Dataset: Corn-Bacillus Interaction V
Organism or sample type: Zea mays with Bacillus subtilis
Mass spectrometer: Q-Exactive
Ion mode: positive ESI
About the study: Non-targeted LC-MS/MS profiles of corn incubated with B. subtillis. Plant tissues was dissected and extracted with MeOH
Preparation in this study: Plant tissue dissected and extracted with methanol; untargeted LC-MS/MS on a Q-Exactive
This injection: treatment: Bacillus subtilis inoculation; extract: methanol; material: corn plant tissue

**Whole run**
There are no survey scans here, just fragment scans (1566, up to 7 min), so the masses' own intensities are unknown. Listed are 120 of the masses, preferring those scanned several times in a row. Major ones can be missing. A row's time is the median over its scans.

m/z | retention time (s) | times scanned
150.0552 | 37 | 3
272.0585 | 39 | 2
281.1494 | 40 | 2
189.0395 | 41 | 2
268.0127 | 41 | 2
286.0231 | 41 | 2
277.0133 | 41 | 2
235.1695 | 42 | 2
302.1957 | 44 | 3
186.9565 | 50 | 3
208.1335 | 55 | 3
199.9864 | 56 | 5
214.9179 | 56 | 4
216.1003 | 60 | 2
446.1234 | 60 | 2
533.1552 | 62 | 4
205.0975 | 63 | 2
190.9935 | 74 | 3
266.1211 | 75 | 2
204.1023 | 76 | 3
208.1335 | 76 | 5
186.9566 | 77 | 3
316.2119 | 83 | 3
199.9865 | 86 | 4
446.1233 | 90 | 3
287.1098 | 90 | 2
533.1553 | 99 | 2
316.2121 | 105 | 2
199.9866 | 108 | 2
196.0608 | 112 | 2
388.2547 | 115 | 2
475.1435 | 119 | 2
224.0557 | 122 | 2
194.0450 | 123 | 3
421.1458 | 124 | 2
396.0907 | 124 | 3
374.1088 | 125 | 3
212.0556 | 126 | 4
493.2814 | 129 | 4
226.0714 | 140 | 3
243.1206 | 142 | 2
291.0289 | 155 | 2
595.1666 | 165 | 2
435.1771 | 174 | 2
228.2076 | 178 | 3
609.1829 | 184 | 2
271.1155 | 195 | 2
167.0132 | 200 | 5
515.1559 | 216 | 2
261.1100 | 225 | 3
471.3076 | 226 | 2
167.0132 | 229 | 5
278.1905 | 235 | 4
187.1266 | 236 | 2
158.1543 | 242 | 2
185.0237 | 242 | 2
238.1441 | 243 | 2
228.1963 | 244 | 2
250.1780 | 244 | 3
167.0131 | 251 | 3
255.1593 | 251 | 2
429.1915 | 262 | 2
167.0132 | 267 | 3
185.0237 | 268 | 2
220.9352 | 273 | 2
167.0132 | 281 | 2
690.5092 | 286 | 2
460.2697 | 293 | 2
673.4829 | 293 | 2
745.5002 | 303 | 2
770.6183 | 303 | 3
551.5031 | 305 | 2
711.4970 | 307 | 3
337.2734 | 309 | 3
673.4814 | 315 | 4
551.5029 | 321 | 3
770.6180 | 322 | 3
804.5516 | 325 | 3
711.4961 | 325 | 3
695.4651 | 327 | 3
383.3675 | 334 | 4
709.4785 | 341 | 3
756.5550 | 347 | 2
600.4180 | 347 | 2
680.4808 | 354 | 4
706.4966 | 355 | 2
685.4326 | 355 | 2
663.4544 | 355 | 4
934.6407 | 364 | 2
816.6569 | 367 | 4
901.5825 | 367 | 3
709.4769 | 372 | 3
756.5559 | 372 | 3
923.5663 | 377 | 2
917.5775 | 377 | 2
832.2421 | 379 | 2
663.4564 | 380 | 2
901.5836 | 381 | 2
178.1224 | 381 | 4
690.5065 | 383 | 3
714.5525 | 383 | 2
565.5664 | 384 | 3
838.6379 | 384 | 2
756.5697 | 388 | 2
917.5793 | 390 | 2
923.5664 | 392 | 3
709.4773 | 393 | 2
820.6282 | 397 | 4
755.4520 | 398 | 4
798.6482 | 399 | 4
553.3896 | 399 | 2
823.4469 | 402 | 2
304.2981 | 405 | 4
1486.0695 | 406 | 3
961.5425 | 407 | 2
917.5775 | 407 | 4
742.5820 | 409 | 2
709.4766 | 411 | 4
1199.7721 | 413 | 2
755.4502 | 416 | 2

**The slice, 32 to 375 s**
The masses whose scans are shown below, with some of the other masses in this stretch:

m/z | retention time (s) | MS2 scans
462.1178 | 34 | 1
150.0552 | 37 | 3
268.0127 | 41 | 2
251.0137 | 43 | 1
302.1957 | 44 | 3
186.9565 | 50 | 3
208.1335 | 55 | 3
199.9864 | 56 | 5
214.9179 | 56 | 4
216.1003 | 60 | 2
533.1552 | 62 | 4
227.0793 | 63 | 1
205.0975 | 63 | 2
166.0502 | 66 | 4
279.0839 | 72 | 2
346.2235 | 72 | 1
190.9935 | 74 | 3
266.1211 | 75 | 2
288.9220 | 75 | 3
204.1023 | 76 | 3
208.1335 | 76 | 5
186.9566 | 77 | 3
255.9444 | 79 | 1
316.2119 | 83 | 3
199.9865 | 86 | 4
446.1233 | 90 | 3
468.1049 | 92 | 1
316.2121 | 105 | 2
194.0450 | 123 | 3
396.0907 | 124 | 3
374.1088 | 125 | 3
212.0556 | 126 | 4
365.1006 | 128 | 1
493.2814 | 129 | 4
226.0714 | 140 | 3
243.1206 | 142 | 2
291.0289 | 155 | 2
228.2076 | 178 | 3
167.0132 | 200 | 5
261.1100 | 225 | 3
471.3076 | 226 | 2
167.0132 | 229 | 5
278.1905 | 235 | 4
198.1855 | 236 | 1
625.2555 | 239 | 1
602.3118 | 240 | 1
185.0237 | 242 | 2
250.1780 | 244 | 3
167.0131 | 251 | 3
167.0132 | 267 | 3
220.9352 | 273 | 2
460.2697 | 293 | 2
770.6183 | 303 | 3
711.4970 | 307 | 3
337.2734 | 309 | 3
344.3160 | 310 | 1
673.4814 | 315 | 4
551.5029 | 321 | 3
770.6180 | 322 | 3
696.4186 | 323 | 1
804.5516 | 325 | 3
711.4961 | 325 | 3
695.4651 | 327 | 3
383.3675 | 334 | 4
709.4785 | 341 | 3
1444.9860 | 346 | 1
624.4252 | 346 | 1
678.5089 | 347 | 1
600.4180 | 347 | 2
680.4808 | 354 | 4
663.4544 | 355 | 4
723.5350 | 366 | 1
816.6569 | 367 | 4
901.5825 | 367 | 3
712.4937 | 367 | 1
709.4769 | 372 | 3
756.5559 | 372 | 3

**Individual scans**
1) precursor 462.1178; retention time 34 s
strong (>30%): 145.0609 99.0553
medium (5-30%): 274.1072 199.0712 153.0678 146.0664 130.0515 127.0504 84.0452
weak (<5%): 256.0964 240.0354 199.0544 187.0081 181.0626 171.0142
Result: Small ions: 145.0609 C5H9N2O3+, 127.0504 C5H7N2O2+, 99.0553 C4H7N2O+.

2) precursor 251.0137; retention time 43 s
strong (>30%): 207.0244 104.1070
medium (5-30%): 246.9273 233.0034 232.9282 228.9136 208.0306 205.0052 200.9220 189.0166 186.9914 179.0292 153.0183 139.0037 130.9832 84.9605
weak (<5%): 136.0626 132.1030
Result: Neutral losses: H2O to 233.0034, CO2 to 207.0244.

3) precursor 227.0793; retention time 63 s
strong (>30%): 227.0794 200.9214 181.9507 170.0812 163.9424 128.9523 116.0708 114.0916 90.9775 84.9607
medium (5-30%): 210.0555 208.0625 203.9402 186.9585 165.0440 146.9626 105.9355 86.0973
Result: Tentative composition C11H12N2NaO2+. This ion alone may not settle the call.

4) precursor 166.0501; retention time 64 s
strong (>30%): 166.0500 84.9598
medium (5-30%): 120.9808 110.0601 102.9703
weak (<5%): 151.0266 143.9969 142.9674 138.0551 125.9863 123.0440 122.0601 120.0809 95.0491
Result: Likely calcium adduct ion: CaC2H12N3O3+. Estimated probability 0.59.

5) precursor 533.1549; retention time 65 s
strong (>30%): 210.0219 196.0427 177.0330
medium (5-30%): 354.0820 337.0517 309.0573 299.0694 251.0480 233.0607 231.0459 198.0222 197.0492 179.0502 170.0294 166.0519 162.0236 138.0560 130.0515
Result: C20H29N4O11S+; most likely C20H28N4O11S as [M+H]+. No structure assigned. Estimated probability 0.81.
Peaks:
  m/z 337.0517 C10H13N2O11+ (C10H16N2S lost)
  m/z 299.0694 C12H15N2O5S+
  m/z 231.0459 C4H11N2O9+
  m/z 210.0219 C9H8NO3S+
  m/z 198.0222 C8H8NO3S+
  m/z 197.0492 C7H9N4OS+
  m/z 196.0427 C9H10NO2S+
  m/z 179.0502 C13H7O+
  m/z 170.0294 C3H8NO7+

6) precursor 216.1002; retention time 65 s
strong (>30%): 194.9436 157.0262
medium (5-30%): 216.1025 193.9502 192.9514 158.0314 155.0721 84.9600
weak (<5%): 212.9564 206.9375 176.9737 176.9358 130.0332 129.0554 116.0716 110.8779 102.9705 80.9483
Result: Ion formula C11H15NNaO2+; adduct and structure open. This ion alone may not settle the call.

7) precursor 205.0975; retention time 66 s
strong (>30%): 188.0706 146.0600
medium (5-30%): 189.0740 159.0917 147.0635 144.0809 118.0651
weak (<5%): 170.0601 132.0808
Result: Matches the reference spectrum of Tryptophan. Formula C11H12N2O2, ion [M+H]+, structure NC(Cc1c[nH]c2ccccc12)C(=O)O. The isomer O=C(O)CNCc1c[nH]c2ccccc12 fits about as well.
Peaks:
  m/z 188.0706 C11H10NO2+ (NH3 lost)
  m/z 170.0601 C11H8NO+ (H2O + NH3 lost)
  m/z 159.0917 C10H11N2+ (CH2O2 lost)
  m/z 146.0600 C9H8NO+ (C2H5NO lost)
  m/z 144.0809 C10H10N+ (CH3NO2 lost)
  m/z 132.0808 C9H10N+ (C2H3NO2 lost)
  m/z 118.0651 C8H8N+ (C3H5NO2 lost)

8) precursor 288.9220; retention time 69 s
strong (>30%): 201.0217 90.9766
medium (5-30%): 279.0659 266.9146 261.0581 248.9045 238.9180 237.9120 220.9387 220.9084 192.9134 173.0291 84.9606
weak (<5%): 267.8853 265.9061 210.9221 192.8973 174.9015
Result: Reads as inorganic or metal-containing ion. Estimated probability 0.80.

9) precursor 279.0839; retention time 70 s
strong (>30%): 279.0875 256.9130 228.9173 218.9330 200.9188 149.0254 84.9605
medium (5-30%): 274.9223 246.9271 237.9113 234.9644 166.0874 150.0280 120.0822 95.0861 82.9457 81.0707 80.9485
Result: Small ions: 95.0861 C7H11+.

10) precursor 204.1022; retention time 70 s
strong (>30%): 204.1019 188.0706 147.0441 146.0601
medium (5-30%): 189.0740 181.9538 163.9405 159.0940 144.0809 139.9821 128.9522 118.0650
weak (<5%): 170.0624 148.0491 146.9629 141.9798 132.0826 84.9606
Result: Tentative composition C12H14NO2+. Estimated probability 0.78.
Peaks:
  m/z 204.1019 C12H14NO2+ (precursor)
  m/z 188.0706 C11H10NO2+ (CH4 lost)
  m/z 147.0441 C9H7O2+ (C3H7N lost)
  m/z 146.0601 C9H8NO+ (C3H6O lost)
  m/z 144.0809 C10H10N+ (C2H4O2 lost)
  m/z 118.0650 C8H8N+ (C4H6O2 lost)
Structure candidates, most likely first:
  26% N-cyclopropyl-3-(4-hydroxyphenyl)prop-2-enamide, O=C(C=Cc1ccc(O)cc1)NC1CC1 as [M+H]+
  10% CC(CO)NC(=O)C=Cc1ccc(O)cc1 as [M+H-H2O]+
  8% 3-(4-hydroxyphenyl)-N-[(2R)-2-hydroxypropyl]prop-2-enamide, CC(O)CNC(=O)C=Cc1ccc(O)cc1 as [M+H-H2O]+
  56% other

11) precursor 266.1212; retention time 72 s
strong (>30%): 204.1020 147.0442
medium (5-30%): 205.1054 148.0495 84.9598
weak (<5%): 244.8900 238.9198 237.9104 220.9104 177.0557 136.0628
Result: Ranked ion formulas (unconfirmed): C14H20NO2S+, score 0.64. Top candidate: [M+H]+ of C14H19NO2S. Assuming C14H20NO2S+: fragment formulas: 204.1020 C12H14NO2+, 147.0442 C9H7O2+.

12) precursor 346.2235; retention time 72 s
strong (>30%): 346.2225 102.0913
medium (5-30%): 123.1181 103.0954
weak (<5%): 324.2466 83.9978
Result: C17H32NO6+; most likely C17H31NO6 as [M+H]+. No structure assigned. This scan alone may not settle the call. Estimated probability 0.90.
Peaks:
  m/z 346.2225 C17H32NO6+ (precursor)
  m/z 102.0913 C5H12NO+
Structure candidates for C17H31NO6 [M+H]+, most likely first:
  13% CC1(C)CC(OC(=O)CCC(=O)OCCO)CC(C)(C)N1CCO (in silico)
  4% CC1(C)CC(OCCOC(=O)CCC(=O)O)CC(C)(C)N1CCO (in silico)
  83% other

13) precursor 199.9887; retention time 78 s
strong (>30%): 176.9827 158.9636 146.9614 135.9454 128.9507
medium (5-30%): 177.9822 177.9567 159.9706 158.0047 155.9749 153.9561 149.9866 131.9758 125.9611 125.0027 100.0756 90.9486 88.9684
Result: Reads as inorganic or metal-containing ion. Estimated probability 0.80.

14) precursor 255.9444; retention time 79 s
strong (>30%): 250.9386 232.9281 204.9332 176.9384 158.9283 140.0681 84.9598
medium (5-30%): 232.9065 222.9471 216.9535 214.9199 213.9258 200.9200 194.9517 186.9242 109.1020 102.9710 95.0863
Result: Reads as inorganic or metal-containing ion. Estimated probability 0.80.

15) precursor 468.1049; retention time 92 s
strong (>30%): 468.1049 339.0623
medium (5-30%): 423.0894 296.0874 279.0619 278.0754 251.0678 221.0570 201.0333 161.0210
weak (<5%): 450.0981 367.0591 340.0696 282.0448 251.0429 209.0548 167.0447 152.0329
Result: Tentative composition C17H23N3NaO9S+. Estimated probability 0.50.
Peaks:
  m/z 468.1049 C17H23N3NaO9S+ (precursor)
  m/z 367.0591 C15H15N2O7S+
  m/z 340.0696 C11H18NO9S+ (C6H5N2Na lost)
  m/z 339.0623 C12H16N2NaO6S+ (C5H7NO3 lost)
  m/z 296.0874 C12H14N3O6+ (C5H9NaO3S lost)
  m/z 209.0548 C9H9N2O4+
  m/z 167.0447 C7H7N2O3+
  m/z 161.0210 C7H6NaO3+
  m/z 152.0329 C5H7NNaO3+

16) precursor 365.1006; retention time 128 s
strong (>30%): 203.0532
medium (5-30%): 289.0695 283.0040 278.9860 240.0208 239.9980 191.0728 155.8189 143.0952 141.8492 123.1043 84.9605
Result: Tentative composition C16H22KO7+. This ion alone may not settle the call.

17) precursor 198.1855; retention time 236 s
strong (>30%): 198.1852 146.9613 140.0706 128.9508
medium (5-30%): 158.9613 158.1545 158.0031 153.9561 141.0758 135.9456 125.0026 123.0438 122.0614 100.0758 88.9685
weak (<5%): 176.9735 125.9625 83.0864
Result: Tentative composition C12H24NO+. The call may need more than this one scan. Much of the strong signal is not assigned to this ion.

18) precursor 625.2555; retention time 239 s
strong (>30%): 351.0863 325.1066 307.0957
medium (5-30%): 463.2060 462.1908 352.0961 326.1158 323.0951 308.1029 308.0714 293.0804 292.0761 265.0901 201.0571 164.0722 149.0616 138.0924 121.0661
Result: [M+H]+ of C36H36N2O8; probably Grossamide or its isomer, COc1cc(C2Oc3c(OC)cc(C=CC(=O)NCCc4ccc(O)cc4)cc3C2C(=O)NCCc2ccc(O)cc2)ccc1O or a near isomer. Estimated probability 0.85.
Peaks:
  m/z 462.1908 C27H28NO6+ (C9H9NO2 lost)
  m/z 352.0961 C23H14NO3+
  m/z 351.0863 C20H15O6+
  m/z 326.1158 C19H18O5+•
  m/z 325.1066 C19H17O5+
  m/z 307.0957 C19H15O4+
  m/z 293.0804 C18H13O4+
Structure candidates for C36H36N2O8 [M+H]+, most likely first:
  36% Grossamide or its isomer, COc1cc(C2Oc3c(OC)cc(C=CC(=O)NCCc4ccc(O)cc4)cc3C2C(=O)NCCc2ccc(O)cc2)ccc1O
  5% COc1cc(C=C(C(=O)NCCc2ccc(O)cc2)C(=Cc2ccc(O)c(OC)c2)C(=O)NCCc2ccc(O)cc2)ccc1O
  3% COc1cc(O)cc(C2Oc3c(OC)cc(C=CC(=O)NCCc4ccc(O)cc4)cc3C2C(=O)NCCc2ccc(O)cc2)c1
  56% other

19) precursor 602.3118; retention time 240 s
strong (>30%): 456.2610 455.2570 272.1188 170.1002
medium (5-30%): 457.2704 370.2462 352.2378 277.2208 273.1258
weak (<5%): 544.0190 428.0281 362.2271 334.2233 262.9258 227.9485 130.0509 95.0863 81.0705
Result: Tentative composition C28H48N3O9S+. This ion alone may not settle the call. Estimated probability 0.72.
Peaks:
  m/z 457.2704 C26H37N2O5+
  m/z 455.2570 C23H39N2O5S+ (C5H9NO4 lost)
  m/z 334.2233 C16H32NO6+
  m/z 277.2208 C15H33O2S+
  m/z 272.1188 C18H14N3+
  m/z 170.1002 C9H16NS+
  m/z 95.0863 C7H11+
  m/z 81.0705 C6H9+

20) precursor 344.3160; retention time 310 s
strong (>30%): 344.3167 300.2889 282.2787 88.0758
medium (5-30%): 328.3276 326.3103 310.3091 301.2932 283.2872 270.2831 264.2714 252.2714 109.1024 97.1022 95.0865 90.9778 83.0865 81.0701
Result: Ion formula C20H42NO3+; adduct and structure open. This scan alone may not settle the call. Estimated probability 0.98.
Peaks:
  m/z 344.3167 C20H42NO3+ (precursor)
  m/z 300.2889 C18H38NO2+ (C2H4O lost)
  m/z 282.2787 C18H36NO+ (C2H6O2 lost)
  m/z 97.1022 C7H13+
  m/z 95.0865 C7H11+
  m/z 88.0758 C4H10NO+
  m/z 83.0865 C6H11+
  m/z 81.0701 C6H9+

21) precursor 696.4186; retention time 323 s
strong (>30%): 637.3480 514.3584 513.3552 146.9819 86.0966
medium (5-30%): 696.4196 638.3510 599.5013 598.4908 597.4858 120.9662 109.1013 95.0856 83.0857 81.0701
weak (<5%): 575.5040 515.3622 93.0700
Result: Small ions: 109.1013 C8H13+, 95.0856 C7H11+, 86.0966 C5H12N+, 83.0857 C6H11+, 81.0701 C6H9+.

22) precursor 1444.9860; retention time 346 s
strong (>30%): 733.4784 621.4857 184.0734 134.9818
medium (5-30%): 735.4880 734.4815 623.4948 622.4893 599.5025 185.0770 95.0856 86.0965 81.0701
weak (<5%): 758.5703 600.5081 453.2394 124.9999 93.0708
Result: Small ions: 95.0856 C7H11+, 86.0965 C5H12N+, 81.0701 C6H9+.

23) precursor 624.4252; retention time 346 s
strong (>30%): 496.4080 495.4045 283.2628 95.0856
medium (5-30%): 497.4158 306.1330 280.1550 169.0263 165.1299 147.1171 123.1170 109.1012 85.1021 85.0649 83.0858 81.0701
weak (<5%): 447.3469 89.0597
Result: Tentative composition C31H63NO9P+. Estimated probability 0.54.
Peaks:
  m/z 495.4045 C30H55O5+
  m/z 447.3469 C28H47O4+
  m/z 306.1330 C16H20NO5+
  m/z 283.2628 C18H35O2+
  m/z 280.1550 C15H22NO4+
  m/z 169.0263 C4H10O5P+
  m/z 147.1171 C11H15+
  m/z 123.1170 C9H15+
  m/z 109.1012 C8H13+
  m/z 95.0856 C7H11+
  m/z 85.1021 C6H13+
  m/z 85.0649 C5H9O+
  m/z 83.0858 C6H11+
  m/z 81.0701 C6H9+

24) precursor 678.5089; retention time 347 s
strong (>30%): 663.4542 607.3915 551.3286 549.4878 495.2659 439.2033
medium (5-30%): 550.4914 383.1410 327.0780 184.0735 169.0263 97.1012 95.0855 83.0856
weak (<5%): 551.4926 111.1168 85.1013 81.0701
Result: Tentative composition C36H73NO8P+. Much of the strong signal is not assigned to this ion.

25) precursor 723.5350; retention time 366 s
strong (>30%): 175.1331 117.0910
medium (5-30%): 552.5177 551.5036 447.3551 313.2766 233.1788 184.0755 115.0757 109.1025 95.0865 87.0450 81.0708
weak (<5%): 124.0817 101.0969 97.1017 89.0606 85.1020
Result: Small ions: 117.0910 C6H13O2+, 115.0757 C6H11O2+.

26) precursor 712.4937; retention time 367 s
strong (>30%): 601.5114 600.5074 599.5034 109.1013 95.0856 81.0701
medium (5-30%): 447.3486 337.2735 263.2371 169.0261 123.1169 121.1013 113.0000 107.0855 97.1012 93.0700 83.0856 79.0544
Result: Tentative composition C39H71NO8P+. This scan alone may not settle the call. Estimated probability 0.79.
Peaks:
  m/z 447.3486 C28H47O4+
  m/z 337.2735 C21H37O3+
  m/z 263.2371 C18H31O+
  m/z 169.0261 C4H10O5P+
  m/z 123.1169 C9H15+
  m/z 121.1013 C9H13+
  m/z 113.0000 CH6O4P+
  m/z 109.1013 C8H13+
  m/z 107.0855 C8H11+
  m/z 97.1012 C7H13+
  m/z 95.0856 C7H11+
  m/z 93.0700 C7H9+
  m/z 83.0856 C6H11+
  m/z 81.0701 C6H9+
  m/z 79.0544 C6H7+

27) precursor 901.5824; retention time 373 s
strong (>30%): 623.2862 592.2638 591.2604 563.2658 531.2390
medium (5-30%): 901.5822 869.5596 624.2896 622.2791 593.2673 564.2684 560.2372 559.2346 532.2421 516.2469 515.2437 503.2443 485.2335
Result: C56H77N4O6+; most likely C56H76N4O6 as [M+H]+. No structure assigned. Estimated probability 0.74.
Peaks:
  m/z 901.5822 C56H77N4O6+ (precursor)
  m/z 869.5596 C55H73N4O5+ (CH4O lost)
  m/z 623.2862 C36H39N4O6+
  m/z 591.2604 C35H35N4O5+
  m/z 563.2658 C34H35N4O4+
  m/z 559.2346 C34H31N4O4+
  m/z 531.2390 C33H31N4O3+
Structure candidates for C56H76N4O6 [M+H]+, most likely first:
  19% C=CC1=C(C)C2=NC1=CC1=NC(=CC3=C(C)C4=C(O)C(OC)(C(=O)OC)C(=C5NC(=C2)C(C)C5CCC(=O)OCC=C(C)CCCC(C)CCCC(C)CCCC(C)C)C4=N3)C(CC)=C1C
  81% other

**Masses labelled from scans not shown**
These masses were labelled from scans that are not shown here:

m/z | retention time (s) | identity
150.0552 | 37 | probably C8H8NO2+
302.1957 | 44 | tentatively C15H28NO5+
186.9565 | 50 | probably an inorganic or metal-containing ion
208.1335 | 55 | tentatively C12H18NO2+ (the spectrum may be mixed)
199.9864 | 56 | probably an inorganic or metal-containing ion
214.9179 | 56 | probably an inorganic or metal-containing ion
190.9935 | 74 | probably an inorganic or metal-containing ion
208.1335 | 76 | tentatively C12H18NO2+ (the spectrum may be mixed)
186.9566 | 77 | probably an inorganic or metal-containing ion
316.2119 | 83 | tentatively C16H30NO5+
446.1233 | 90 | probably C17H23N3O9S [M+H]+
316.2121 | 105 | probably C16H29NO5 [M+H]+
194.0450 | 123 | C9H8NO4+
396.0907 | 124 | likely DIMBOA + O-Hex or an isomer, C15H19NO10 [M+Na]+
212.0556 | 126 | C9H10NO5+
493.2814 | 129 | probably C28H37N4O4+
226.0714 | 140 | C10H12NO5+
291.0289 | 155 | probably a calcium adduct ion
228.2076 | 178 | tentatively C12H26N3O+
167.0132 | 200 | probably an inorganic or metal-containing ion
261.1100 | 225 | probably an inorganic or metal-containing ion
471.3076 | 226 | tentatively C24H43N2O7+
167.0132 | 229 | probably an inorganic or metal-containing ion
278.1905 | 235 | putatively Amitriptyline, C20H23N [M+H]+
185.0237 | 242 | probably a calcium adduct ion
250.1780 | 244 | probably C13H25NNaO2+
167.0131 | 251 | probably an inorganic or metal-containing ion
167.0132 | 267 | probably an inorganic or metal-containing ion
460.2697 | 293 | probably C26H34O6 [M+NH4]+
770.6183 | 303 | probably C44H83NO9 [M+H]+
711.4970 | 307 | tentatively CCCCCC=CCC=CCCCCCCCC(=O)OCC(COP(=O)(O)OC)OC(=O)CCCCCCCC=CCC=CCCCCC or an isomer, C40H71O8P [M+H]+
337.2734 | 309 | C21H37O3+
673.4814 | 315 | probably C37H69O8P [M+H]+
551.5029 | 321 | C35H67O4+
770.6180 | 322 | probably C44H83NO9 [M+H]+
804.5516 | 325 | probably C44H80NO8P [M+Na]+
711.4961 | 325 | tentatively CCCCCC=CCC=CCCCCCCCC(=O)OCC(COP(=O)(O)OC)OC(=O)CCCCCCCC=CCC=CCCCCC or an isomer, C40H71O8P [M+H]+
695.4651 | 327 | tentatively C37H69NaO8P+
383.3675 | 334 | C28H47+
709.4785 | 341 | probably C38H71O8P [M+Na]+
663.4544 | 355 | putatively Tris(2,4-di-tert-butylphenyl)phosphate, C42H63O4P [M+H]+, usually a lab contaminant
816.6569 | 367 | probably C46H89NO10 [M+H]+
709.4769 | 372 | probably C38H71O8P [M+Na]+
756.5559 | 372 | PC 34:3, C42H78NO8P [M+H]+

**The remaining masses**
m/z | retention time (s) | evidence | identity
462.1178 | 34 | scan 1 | unlabelled
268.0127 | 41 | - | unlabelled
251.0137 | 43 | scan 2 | unlabelled
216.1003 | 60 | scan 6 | probably C11H15NNaO2+
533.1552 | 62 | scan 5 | probably C20H28N4O11S [M+H]+
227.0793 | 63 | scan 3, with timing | probably [M+Na]+ of the molecule that gives 205.0975 (putatively Tryptophan or an isomer)
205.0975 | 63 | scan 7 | putatively Tryptophan or an isomer, C11H12N2O2 [M+H]+
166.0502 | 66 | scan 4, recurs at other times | probably a calcium adduct ion (perhaps background, or a peak's tail)
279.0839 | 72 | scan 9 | unlabelled
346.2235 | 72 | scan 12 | probably C17H31NO6 [M+H]+
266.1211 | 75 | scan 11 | unlabelled
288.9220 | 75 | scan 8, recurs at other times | probably an inorganic or metal-containing ion (perhaps background, or a peak's tail)
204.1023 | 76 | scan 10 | tentatively C12H14NO2+
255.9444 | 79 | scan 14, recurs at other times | probably an inorganic or metal-containing ion (perhaps background, or a peak's tail)
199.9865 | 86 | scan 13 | probably an inorganic or metal-containing ion
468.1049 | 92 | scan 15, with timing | probably [M+Na]+ of the molecule that gives 446.1233 (C17H23N3O9S)
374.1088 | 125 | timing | probably [M+H]+ of the molecule that gives 396.0907 (likely DIMBOA + O-Hex or an isomer)
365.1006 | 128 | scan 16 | tentatively C16H22KO7+
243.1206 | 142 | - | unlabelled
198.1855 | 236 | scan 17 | tentatively C12H24NO+ (the spectrum may be mixed)
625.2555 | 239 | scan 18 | likely Grossamide or its isomer, C36H36N2O8 [M+H]+
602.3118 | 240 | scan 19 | tentatively C28H48N3O9S+
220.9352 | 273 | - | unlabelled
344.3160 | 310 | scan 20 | probably C20H42NO3+
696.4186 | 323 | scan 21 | unlabelled
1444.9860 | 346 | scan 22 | unlabelled
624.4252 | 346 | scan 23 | tentatively C31H63NO9P+
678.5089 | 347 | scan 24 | tentatively C36H73NO8P+ (the spectrum may be mixed)
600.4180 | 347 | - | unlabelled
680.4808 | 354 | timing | probably [M+NH4]+ of the molecule that gives 663.4544 (putatively Tris(2,4-di-tert-butylphenyl)phosphate), usually a lab contaminant
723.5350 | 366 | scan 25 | unlabelled
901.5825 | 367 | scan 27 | probably C56H76N4O6 [M+H]+
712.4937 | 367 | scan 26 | tentatively C39H71NO8P+

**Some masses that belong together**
- At 63 s, 2 masses probably come from one molecule, putatively Tryptophan or an isomer (C11H12N2O2): 205.0975 [M+H]+ and 227.0793 [M+Na]+.
- At 90 s, 2 masses probably come from one molecule, C17H23N3O9S: 446.1233 [M+H]+ and 468.1049 [M+Na]+.
- At 124 s, 2 masses probably come from one molecule, likely DIMBOA + O-Hex or an isomer (C15H19NO10): 396.0907 [M+Na]+ and 374.1088 [M+H]+.
- At 355 s, 2 masses probably come from one molecule, putatively Tris(2,4-di-tert-butylphenyl)phosphate (C42H63O4P), usually a lab contaminant: 663.4544 [M+H]+ and 680.4808 [M+NH4]+.